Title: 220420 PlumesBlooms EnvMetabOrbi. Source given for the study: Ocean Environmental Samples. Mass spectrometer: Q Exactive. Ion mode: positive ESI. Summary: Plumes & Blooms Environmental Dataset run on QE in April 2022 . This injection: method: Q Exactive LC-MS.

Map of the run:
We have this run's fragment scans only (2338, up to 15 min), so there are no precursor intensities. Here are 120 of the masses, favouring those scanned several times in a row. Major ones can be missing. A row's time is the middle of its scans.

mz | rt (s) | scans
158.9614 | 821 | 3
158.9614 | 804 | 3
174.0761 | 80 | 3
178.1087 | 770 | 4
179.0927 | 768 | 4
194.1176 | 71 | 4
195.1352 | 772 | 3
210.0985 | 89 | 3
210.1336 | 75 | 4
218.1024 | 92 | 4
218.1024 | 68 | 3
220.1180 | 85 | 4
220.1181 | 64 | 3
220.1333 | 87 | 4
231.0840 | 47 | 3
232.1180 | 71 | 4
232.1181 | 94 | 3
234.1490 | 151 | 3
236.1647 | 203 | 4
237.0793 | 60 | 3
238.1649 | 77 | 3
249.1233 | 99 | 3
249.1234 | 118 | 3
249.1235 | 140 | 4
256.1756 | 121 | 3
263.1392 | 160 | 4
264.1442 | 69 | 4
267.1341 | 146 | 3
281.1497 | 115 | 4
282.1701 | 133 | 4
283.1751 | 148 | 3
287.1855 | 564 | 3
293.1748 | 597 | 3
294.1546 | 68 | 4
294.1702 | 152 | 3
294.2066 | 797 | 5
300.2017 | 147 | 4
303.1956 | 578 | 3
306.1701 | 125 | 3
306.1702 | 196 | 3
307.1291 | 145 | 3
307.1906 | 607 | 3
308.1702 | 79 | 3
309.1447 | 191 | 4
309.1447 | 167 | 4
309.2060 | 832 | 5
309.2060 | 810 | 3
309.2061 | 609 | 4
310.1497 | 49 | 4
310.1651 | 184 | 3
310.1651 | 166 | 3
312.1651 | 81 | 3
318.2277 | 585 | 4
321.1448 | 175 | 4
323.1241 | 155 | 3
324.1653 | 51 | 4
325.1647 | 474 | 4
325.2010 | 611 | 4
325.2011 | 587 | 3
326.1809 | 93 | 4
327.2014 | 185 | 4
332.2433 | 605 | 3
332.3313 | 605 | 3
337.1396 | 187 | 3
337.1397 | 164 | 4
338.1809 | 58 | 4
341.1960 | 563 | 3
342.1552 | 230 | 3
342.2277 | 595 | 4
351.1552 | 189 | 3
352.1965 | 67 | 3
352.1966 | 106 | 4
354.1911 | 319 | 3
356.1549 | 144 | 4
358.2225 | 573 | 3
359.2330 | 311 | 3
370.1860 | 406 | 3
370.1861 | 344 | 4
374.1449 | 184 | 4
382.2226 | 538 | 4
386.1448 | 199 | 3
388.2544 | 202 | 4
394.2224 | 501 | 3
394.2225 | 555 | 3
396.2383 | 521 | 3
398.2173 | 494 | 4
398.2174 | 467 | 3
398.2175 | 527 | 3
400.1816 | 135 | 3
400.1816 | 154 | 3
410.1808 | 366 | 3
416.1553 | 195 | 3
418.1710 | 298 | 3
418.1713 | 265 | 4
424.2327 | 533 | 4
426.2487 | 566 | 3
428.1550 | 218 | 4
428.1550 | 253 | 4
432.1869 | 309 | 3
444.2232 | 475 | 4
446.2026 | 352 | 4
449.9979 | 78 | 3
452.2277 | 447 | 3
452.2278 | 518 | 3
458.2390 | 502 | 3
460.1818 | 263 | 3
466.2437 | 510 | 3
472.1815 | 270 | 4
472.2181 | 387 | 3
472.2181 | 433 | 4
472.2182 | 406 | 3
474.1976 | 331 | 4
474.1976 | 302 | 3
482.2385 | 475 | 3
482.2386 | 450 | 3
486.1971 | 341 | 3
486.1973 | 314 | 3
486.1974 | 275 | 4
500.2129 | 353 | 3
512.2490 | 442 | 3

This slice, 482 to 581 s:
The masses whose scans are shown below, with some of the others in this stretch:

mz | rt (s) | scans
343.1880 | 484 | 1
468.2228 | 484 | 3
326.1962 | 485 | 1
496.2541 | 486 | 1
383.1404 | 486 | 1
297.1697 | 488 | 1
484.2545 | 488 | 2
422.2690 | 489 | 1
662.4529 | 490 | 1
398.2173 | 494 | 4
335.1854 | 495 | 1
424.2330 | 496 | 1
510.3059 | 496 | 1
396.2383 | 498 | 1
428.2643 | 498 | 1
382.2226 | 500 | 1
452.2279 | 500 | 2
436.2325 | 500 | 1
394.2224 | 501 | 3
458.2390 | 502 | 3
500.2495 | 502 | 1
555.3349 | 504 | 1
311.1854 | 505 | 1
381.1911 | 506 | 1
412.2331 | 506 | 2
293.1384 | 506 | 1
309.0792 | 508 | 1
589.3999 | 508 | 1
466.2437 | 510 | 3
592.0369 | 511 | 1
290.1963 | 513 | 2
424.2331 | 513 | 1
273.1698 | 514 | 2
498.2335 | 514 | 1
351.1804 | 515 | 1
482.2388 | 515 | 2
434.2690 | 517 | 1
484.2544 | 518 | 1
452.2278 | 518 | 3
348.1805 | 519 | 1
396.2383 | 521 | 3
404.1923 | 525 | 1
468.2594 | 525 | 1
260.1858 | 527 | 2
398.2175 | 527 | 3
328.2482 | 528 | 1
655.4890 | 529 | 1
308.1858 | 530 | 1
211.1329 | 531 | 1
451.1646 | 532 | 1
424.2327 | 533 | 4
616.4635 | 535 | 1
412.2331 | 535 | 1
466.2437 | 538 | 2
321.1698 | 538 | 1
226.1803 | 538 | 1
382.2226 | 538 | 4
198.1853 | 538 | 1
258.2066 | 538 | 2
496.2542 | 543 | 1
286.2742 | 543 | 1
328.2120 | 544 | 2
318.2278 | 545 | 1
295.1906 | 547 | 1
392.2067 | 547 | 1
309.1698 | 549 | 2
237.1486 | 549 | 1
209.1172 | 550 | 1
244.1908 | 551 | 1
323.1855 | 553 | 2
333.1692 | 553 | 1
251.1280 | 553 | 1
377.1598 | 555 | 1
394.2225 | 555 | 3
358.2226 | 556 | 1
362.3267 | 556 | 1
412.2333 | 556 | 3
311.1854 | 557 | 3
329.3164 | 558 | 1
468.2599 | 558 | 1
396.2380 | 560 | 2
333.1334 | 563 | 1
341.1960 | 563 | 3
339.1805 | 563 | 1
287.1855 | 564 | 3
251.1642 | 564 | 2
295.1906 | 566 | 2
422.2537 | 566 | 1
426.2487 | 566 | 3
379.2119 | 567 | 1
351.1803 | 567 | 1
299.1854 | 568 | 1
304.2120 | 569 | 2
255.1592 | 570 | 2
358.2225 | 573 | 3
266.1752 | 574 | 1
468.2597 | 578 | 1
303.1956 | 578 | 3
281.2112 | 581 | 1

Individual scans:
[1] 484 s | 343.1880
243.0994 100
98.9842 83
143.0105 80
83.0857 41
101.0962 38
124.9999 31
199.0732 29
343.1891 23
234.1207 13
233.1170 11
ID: [M+H]+ of C14H31O7P; best candidate, uncertain: bis(2-butoxyethyl) 2-hydroxyethyl phosphate, CCCCOCCOP(=O)(OCCO)OCCOCCCC.
Peaks: 343.1891 precursor; 243.0994 C8H20O6P+; 199.0732 C6H16O5P+; 143.0105 C2H8O5P+; 124.9999 C2H6O4P+; 101.0962 C6H13O+; 98.9842 H4O4P+; 83.0857 C6H11+
Chance of each structure for C14H31O7P [M+H]+: bis(2-butoxyethyl) 2-hydroxyethyl phosphate, CCCCOCCOP(=O)(OCCO)OCCOCCCC 61%; CCCCOCCOCCOP(=O)(O)OCCOCCCC (in silico) 5%; something else 34%

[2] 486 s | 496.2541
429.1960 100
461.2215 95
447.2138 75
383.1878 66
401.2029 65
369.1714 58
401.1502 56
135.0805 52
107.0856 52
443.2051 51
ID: Ion C25H38NO9+, likely [M+NH4]+ of C25H34O9; structure open.

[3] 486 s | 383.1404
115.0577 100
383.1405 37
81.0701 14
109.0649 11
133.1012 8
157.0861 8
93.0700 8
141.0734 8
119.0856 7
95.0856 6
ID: Fragments with one fitting formula: 157.0861 C8H13O3+, 133.1012 C10H13+, 119.0856 C9H11+, 109.0649 C7H9O+, 95.0856 C7H11+, 93.0700 C7H9+, 81.0701 C6H9+.

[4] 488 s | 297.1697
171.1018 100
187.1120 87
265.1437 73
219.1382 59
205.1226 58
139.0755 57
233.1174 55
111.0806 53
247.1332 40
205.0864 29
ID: Composition C16H25O5+; not identified further.
Peaks: 265.1437 C15H21O4+ (loss of CH4O); 247.1332 C15H19O3+; 233.1174 C14H17O3+; 219.1382 C14H19O2+ (loss of C2H6O3); 205.1226 C13H17O2+ (loss of C3H8O3); 187.1120 C13H15O+; 171.1018 C9H15O3+; 139.0755 C8H11O2+; 111.0806 C7H11O+

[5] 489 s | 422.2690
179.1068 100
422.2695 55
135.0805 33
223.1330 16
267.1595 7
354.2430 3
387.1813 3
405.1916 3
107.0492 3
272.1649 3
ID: Best ion formula, uncertain: C27H36NO3+.
Peaks: 422.2695 precursor; 223.1330 C13H19O3+; 179.1068 C11H15O2+; 135.0805 C9H11O+

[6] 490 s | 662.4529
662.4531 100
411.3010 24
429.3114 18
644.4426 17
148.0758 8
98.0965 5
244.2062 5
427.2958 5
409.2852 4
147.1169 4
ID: Best ion formula, uncertain: C40H60N3O5+.
Peaks: 662.4531 precursor; 644.4426 C40H58N3O4+ (loss of H2O); 429.3114 C26H41N2O3+; 427.2958 C26H39N2O3+; 411.3010 C26H39N2O2+; 409.2852 C26H37N2O2+; 244.2062 C17H26N+; 148.0758 C9H10NO+; 147.1169 C11H15+; 98.0965 C6H12N+

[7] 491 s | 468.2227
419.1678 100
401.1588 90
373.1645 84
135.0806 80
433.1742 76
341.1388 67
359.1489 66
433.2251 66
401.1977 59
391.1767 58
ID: Ion C23H34NO9+, likely [M+NH4]+ of C23H30O9; structure open.
Peaks: 401.1588 C22H25O7+; 391.1767 C21H27O7+ (loss of C2H7NO2); 373.1645 C21H25O6+; 359.1489 C20H23O6+; 341.1388 C20H21O5+; 135.0806 C9H11O+

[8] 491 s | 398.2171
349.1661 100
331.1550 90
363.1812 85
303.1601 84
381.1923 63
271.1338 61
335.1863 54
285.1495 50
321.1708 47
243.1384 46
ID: Ion C20H32NO7+, likely [M+NH4]+ of C20H28O7; structure open.
Peaks: 381.1923 C20H29O7+ (loss of NH3); 363.1812 C20H27O6+ (loss of H2O + NH3); 335.1863 C19H27O5+ (loss of CH5NO2); 331.1550 C19H23O5+; 321.1708 C18H25O5+ (loss of C2H7NO2); 303.1601 C18H23O4+; 285.1495 C18H21O3+; 271.1338 C17H19O3+

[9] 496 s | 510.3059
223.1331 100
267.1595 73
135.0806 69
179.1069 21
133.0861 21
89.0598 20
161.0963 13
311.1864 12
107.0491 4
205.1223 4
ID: Ion C27H44NO8+, likely [M+NH4]+ of C27H40O8; structure open. Class: Benzene and substituted derivatives.
Peaks: 311.1864 C17H27O5+; 267.1595 C15H23O4+; 223.1331 C13H19O3+; 179.1069 C11H15O2+; 161.0963 C11H13O+; 135.0806 C9H11O+; 107.0491 C7H7O+
Chance of each structure for C27H40O8 [M+NH4]+: CC(C)(c1ccc(OCCOCCOCCO)cc1)c1ccc(OCCOCCOCCO)cc1 25%; CC(C)(c1ccc(OCCOCCO)cc1)c1ccc(OCCOCCOCCOCCO)cc1 (in silico) 8%; CCC(c1ccc(OCCOCCOCCO)cc1)c1ccc(OCCOCCOCCO)cc1 4%; something else 63%

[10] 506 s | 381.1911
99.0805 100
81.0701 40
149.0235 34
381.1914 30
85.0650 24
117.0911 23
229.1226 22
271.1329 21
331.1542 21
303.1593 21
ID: Best ion formula, uncertain: C20H29O7+.
Peaks: 381.1914 precursor; 331.1542 C19H23O5+; 303.1593 C18H23O4+ (loss of C2H6O3); 271.1329 C17H19O3+; 229.1226 C15H17O2+; 149.0235 C8H5O3+; 117.0911 C6H13O2+; 99.0805 C6H11O+; 85.0650 C5H9O+; 81.0701 C6H9+

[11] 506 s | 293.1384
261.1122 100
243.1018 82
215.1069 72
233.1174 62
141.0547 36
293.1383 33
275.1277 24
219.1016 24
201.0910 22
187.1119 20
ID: Composition C16H21O5+; not identified further.
Peaks: 293.1383 precursor; 275.1277 C16H19O4+ (loss of H2O); 261.1122 C15H17O4+ (loss of CH4O); 243.1018 C15H15O3+; 233.1174 C14H17O3+ (loss of C2H4O2); 219.1016 C13H15O3+ (loss of C3H6O2); 215.1069 C14H15O2+ (loss of C2H6O3); 201.0910 C13H13O2+ (loss of C3H8O3); 187.1119 C13H15O+; 141.0547 C7H9O3+

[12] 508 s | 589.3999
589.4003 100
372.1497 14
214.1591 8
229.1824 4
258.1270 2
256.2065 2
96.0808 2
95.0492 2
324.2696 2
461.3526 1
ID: Fragments with one fitting formula: 96.0808 C6H10N+, 95.0492 C6H7O+.

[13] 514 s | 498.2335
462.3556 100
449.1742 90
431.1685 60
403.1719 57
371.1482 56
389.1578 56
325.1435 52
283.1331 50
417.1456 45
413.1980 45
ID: Best ion formula, uncertain: C24H36NO10+.

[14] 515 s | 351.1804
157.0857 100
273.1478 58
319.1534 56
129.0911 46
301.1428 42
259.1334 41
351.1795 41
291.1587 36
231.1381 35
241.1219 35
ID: Ion C19H27O6+, likely [M+H]+ of C19H26O6; structure open.
Peaks: 351.1795 precursor; 319.1534 C18H23O5+ (loss of CH4O); 291.1587 C17H23O4+ (loss of C2H4O2); 259.1334 C16H19O3+ (loss of C3H8O3); 241.1219 C16H17O2+; 231.1381 C15H19O2+; 157.0857 C8H13O3+; 129.0911 C7H13O2+

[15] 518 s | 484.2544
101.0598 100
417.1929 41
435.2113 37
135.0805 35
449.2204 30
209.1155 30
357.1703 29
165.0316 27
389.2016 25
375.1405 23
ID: Ion C24H38NO9+, likely [M+NH4]+ of C24H34O9; structure open.

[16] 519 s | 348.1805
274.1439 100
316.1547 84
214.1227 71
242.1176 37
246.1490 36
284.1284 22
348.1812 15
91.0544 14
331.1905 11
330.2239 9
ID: Ion C19H26NO5+, likely [M+H]+ of C19H25NO5; structure open.
Peaks: 348.1812 precursor; 316.1547 C18H22NO4+ (loss of CH4O); 284.1284 C17H18NO3+; 274.1439 C16H20NO3+ (loss of C3H6O2); 246.1490 C15H20NO2+; 242.1176 C15H16NO2+; 214.1227 C14H16NO+; 91.0544 C7H7+

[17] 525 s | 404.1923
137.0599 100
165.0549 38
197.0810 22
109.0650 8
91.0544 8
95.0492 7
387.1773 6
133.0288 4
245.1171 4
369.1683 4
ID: Best ion formula, uncertain: C18H30NO9+.
Peaks: 245.1171 C15H17O3+; 197.0810 C10H13O4+; 165.0549 C9H9O3+; 137.0599 C8H9O2+; 133.0288 C8H5O2+; 109.0650 C7H9O+; 95.0492 C6H7O+; 91.0544 C7H7+

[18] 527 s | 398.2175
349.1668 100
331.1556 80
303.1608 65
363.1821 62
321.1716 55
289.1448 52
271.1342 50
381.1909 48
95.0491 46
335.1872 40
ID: Ion C20H32NO7+, likely [M+NH4]+ of C20H28O7; structure open.

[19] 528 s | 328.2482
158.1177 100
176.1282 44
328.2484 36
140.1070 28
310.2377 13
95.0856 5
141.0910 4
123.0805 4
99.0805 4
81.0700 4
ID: C18H33NO4, [M+H]+, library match (level 2). SMILES C1CCCCC(=O)NC(CC(C)C)C(O)CC(=O)OC(C)CC1 No standard was run, so an isomer is possible.
Peaks: 328.2484 precursor; 310.2377 C18H32NO3+ (loss of H2O); 176.1282 C8H18NO3+; 158.1177 C8H16NO2+; 140.1070 C8H14NO+; 123.0805 C8H11O+

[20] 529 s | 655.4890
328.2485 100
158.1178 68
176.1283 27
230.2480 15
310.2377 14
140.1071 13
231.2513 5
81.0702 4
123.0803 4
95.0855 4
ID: Appears at about the same time as scan 19, and the two masses fit one molecule, C18H33NO4, as [M+H]+ there and [2M+H]+ here. So this ion is probably C36H67N2O8+.
Peaks: 328.2485 C18H34NO4+; 310.2377 C18H32NO3+; 230.2480 C14H32NO+; 176.1283 C8H18NO3+; 158.1178 C8H16NO2+; 140.1071 C8H14NO+; 81.0702 C6H9+

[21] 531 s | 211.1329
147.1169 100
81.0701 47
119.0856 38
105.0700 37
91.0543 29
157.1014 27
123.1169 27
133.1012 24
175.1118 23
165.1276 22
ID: Tentatively the lipid FA 12:2;O2 (C12H20O4, [M+H-H2O]+).
Peaks: 175.1118 C12H15O+ (loss of 2 H2O); 165.1276 C11H17O+ (loss of CH2O2); 157.1014 C12H13+ (loss of 3 H2O); 147.1169 C11H15+ (loss of CH2O2 + H2O); 133.1012 C10H13+ (loss of C2H6O3); 123.1169 C9H15+ (loss of C3H4O3); 119.0856 C9H11+ (loss of C3H8O3); 105.0700 C8H9+; 91.0543 C7H7+; 81.0701 C6H9+

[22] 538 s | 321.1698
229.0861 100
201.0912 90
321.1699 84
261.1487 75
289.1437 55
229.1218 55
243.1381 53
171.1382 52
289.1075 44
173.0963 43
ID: Composition C18H25O5+; not identified further.
Peaks: 321.1699 precursor; 289.1437 C17H21O4+ (loss of CH4O); 261.1487 C16H21O3+ (loss of C2H4O2); 243.1381 C16H19O2+ (loss of C2H6O3); 229.1218 C15H17O2+ (loss of C3H8O3); 201.0912 C13H13O2+; 173.0963 C12H13O+; 171.1382 C10H19O2+

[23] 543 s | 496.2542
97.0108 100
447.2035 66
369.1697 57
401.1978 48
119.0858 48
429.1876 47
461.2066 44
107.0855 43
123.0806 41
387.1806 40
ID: Ion C25H38NO9+, likely [M+NH4]+ of C25H34O9; structure open.
Peaks: 387.1806 C22H27O6+; 369.1697 C22H25O5+; 123.0806 C8H11O+; 119.0858 C9H11+; 107.0855 C8H11+

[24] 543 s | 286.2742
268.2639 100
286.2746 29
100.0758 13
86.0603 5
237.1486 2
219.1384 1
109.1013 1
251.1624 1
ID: Ion C17H36NO2+, likely [M+H]+ of C17H35NO2; structure open.
Peaks: 286.2746 precursor; 268.2639 C17H34NO+ (loss of H2O); 100.0758 C5H10NO+; 86.0603 C4H8NO+

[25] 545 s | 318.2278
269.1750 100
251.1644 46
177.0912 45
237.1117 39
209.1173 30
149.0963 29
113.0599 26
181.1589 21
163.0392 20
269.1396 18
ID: Ion C16H32NO5+, likely [M+NH4]+ of C16H28O5; structure open.
Peaks: 269.1750 C15H25O4+; 251.1644 C15H23O3+; 181.1589 C12H21O+; 149.0963 C10H13O+; 113.0599 C6H9O2+

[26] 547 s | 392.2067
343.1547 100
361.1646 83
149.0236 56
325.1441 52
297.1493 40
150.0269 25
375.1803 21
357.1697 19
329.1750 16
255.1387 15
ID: Composition C21H30NO6+; not identified further.
Peaks: 375.1803 C21H27O6+ (loss of NH3); 361.1646 C20H25O6+ (loss of CH5N); 357.1697 C21H25O5+ (loss of H2O + NH3); 343.1547 C20H23O5+; 329.1750 C20H25O4+ (loss of CH5NO2); 325.1441 C20H21O4+; 297.1493 C19H21O3+; 255.1387 C17H19O2+; 149.0236 C8H5O3+

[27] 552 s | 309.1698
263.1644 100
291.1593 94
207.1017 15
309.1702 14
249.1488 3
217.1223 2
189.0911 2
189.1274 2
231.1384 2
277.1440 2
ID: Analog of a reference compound (CC(C(=O)O)=C1CCC2(C)CCC(O)C(C)C2C1=O); mass difference +42.0106, +C2H2O. That gives C17H24O5 ([M+H]+). The link is tentative.
Peaks: 309.1702 precursor; 291.1593 C17H23O4+ (loss of H2O); 263.1644 C16H23O3+ (loss of CH2O2); 249.1488 C15H21O3+ (loss of C2H4O2); 231.1384 C15H19O2+ (loss of C2H6O3); 217.1223 C14H17O2+ (loss of C3H8O3); 189.1274 C13H17O+; 189.0911 C12H13O2+

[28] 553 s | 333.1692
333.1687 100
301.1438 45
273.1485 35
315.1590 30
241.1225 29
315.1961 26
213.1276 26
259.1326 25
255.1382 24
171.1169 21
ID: Composition C19H25O5+; not identified further.
Peaks: 333.1687 precursor; 315.1590 C19H23O4+ (loss of H2O); 301.1438 C18H21O4+ (loss of CH4O); 273.1485 C17H21O3+ (loss of C2H4O2); 259.1326 C16H19O3+ (loss of C3H6O2); 255.1382 C17H19O2+ (loss of C2H6O3); 241.1225 C16H17O2+ (loss of C3H8O3); 213.1276 C15H17O+; 171.1169 C13H15+

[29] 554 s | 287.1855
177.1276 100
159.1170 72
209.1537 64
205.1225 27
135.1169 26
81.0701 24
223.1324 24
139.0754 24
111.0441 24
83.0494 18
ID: Ion C15H27O5+, likely [M+H]+ of C15H26O5; structure open.
Peaks: 223.1324 C13H19O3+; 209.1537 C13H21O2+ (loss of C2H6O3); 205.1225 C13H17O2+; 177.1276 C12H17O+; 159.1170 C12H15+; 139.0754 C8H11O2+; 135.1169 C10H15+; 111.0441 C6H7O2+; 83.0494 C5H7O+; 81.0701 C6H9+

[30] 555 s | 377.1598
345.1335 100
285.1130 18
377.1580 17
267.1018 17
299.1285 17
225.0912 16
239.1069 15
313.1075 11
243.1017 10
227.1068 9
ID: Composition C20H25O7+; not identified further.
Peaks: 377.1580 precursor; 345.1335 C19H21O6+ (loss of CH4O); 313.1075 C18H17O5+; 299.1285 C18H19O4+ (loss of C2H6O3); 285.1130 C17H17O4+ (loss of C3H8O3); 267.1018 C17H15O3+; 243.1017 C15H15O3+; 239.1069 C16H15O2+; 227.1068 C15H15O2+; 225.0912 C15H13O2+

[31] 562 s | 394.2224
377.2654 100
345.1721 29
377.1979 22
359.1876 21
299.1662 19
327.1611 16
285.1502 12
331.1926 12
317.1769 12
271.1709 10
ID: Composition C21H32NO6+; not identified further. This scan alone may not settle the call.

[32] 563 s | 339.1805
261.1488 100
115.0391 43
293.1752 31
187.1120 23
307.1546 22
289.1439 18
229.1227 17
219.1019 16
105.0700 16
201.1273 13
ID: Composition C18H27O6+; not identified further.
Peaks: 307.1546 C17H23O5+ (loss of CH4O); 293.1752 C17H25O4+ (loss of CH2O2); 289.1439 C17H21O4+; 261.1488 C16H21O3+ (loss of C2H6O3); 229.1227 C15H17O2+; 219.1019 C13H15O3+; 201.1273 C14H17O+; 187.1120 C13H15O+; 115.0391 C5H7O3+; 105.0700 C8H9+

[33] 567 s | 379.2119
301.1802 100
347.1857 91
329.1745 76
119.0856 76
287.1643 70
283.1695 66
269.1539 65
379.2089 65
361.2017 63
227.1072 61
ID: Composition C21H31O6+; not identified further.
Peaks: 379.2089 precursor; 361.2017 C21H29O5+ (loss of H2O); 347.1857 C20H27O5+ (loss of CH4O); 329.1745 C20H25O4+; 301.1802 C19H25O3+ (loss of C2H6O3); 287.1643 C18H23O3+ (loss of C3H8O3); 283.1695 C19H23O2+; 269.1539 C18H21O2+; 119.0856 C9H11+

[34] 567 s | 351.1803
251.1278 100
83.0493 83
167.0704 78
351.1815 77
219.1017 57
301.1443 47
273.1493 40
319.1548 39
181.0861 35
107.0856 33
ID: Composition C19H27O6+; not identified further.
Peaks: 351.1815 precursor; 319.1548 C18H23O5+ (loss of CH4O); 301.1443 C18H21O4+; 273.1493 C17H21O3+ (loss of C2H6O3); 251.1278 C14H19O4+; 219.1017 C13H15O3+; 181.0861 C10H13O3+; 167.0704 C9H11O3+; 107.0856 C8H11+; 83.0493 C5H7O+

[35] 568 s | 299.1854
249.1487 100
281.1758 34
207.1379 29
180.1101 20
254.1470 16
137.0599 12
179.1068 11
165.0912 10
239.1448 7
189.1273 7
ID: Ion C16H27O5+, likely [M+H]+ of C16H26O5; structure open.
Peaks: 281.1758 C16H25O4+ (loss of H2O); 249.1487 C15H21O3+; 207.1379 C13H19O2+ (loss of C3H8O3); 189.1273 C13H17O+; 179.1068 C11H15O2+; 165.0912 C10H13O2+; 137.0599 C8H9O2+

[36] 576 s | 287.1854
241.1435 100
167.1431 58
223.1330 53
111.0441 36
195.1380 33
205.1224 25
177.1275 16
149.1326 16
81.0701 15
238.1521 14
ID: Ion C15H27O5+, likely [M+H]+ of C15H26O5; structure open.
Peaks: 241.1435 C13H21O4+ (loss of C2H6O); 223.1330 C13H19O3+; 205.1224 C13H17O2+; 195.1380 C12H19O2+ (loss of C3H8O3); 177.1275 C12H17O+; 167.1431 C11H19O+; 149.1326 C11H17+; 111.0441 C6H7O2+; 81.0701 C6H9+

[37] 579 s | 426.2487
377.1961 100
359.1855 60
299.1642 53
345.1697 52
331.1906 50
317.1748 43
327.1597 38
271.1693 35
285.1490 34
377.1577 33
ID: Composition C22H36NO7+; not identified further.
Peaks: 377.1961 C21H29O6+; 359.1855 C21H27O5+; 345.1697 C20H25O5+; 331.1906 C20H27O4+; 327.1597 C20H23O4+; 317.1748 C19H25O4+; 299.1642 C19H23O3+

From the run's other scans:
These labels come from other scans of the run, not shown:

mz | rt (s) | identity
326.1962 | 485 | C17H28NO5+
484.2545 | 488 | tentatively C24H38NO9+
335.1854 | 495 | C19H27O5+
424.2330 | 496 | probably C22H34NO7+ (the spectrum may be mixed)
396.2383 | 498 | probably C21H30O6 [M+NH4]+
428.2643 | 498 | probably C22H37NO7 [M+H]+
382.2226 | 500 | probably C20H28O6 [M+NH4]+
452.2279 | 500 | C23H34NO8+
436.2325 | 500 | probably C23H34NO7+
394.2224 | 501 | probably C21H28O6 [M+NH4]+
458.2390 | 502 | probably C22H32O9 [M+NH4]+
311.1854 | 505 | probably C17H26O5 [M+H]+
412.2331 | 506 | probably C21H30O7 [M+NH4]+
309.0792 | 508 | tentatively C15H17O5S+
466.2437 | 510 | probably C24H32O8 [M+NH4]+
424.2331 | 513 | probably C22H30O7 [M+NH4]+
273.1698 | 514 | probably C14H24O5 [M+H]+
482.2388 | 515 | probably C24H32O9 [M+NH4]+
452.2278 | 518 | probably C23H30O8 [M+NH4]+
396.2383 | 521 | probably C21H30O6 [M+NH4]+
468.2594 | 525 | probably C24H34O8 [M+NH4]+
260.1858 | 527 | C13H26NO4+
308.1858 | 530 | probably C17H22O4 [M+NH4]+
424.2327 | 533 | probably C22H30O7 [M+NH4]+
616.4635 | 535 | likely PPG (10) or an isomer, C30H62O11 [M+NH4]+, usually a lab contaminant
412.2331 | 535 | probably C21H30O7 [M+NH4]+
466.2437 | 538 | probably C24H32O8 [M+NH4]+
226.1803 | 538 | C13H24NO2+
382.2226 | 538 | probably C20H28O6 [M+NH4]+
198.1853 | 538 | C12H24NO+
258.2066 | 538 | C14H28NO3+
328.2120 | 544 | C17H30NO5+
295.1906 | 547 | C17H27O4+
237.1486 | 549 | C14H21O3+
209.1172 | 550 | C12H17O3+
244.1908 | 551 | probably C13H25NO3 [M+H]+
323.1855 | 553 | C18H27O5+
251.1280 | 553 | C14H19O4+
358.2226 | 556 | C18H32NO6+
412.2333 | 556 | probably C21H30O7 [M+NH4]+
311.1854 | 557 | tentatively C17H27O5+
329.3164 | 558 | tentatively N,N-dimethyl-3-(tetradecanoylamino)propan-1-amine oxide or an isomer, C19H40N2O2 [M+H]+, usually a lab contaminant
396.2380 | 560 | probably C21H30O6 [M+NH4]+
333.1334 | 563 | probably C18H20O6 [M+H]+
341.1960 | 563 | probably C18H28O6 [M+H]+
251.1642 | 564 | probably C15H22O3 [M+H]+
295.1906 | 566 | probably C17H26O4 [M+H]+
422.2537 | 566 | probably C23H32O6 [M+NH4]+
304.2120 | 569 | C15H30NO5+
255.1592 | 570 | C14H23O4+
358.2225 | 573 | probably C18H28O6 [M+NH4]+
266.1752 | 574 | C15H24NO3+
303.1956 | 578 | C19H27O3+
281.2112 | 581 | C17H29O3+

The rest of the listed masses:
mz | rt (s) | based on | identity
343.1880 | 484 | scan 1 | tentatively bis(2-butoxyethyl) 2-hydroxyethyl phosphate, C14H31O7P [M+H]+, usually a lab contaminant
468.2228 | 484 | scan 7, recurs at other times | probably C23H30O9 [M+NH4]+ (perhaps background, or a peak's tail)
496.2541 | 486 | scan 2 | probably C25H34O9 [M+NH4]+
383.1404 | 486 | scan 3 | not assigned
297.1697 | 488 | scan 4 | C16H25O5+
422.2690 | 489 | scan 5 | tentatively C27H36NO3+
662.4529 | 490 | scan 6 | tentatively C40H60N3O5+
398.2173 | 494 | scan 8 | probably C20H28O7 [M+NH4]+
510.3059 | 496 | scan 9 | probably C27H40O8 [M+NH4]+
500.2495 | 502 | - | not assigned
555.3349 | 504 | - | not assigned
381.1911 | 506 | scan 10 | tentatively C20H29O7+
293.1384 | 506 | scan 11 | C16H21O5+
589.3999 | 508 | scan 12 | not assigned
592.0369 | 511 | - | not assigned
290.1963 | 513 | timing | probably [M+NH4]+ of the molecule that gives 273.1698 (C14H24O5)
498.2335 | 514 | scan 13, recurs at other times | tentatively C24H36NO10+ (perhaps background, or a peak's tail)
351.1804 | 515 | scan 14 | probably C19H26O6 [M+H]+
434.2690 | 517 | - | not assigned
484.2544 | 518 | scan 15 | probably C24H34O9 [M+NH4]+
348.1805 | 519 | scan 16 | probably C19H25NO5 [M+H]+
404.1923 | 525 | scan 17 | tentatively C18H30NO9+
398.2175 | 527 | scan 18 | probably C20H28O7 [M+NH4]+
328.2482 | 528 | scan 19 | putatively CC(C)CC1NC(=O)CCCCCCCC(C)OC(=O)CC1O, C18H33NO4 [M+H]+
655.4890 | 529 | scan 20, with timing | probably [2M+H]+ of the molecule that gives 328.2482 (putatively CC(C)CC1NC(=O)CCCCCCCC(C)OC(=O)CC1O)
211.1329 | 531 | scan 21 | tentatively FA 12:2;O2, C12H20O4 [M+H-H2O]+
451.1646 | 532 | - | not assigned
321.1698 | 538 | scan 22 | C18H25O5+
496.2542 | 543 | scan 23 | probably C25H34O9 [M+NH4]+
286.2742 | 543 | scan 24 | probably C17H35NO2 [M+H]+
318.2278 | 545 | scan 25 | probably C16H28O5 [M+NH4]+
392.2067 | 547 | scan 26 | C21H30NO6+
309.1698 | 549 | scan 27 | probably C17H24O5 [M+H]+
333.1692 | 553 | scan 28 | C19H25O5+
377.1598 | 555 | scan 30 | C20H25O7+
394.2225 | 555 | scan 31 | probably C21H32NO6+
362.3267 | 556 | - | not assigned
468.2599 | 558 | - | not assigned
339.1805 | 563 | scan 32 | C18H27O6+
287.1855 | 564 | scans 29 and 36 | probably C15H26O5 [M+H]+
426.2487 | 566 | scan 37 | C22H36NO7+
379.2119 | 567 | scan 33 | C21H31O6+
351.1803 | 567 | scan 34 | C19H27O6+
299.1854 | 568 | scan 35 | probably C16H26O5 [M+H]+
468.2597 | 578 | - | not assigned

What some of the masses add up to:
- At 514 s, 2 masses probably come from one molecule, C14H24O5: 273.1698 [M+H]+ and 290.1963 [M+NH4]+.
- At 528 s, 2 masses probably come from one molecule, putatively CC(C)CC1NC(=O)CCCCCCCC(C)OC(=O)CC1O (C18H33NO4): 328.2482 [M+H]+ and 655.4890 [2M+H]+.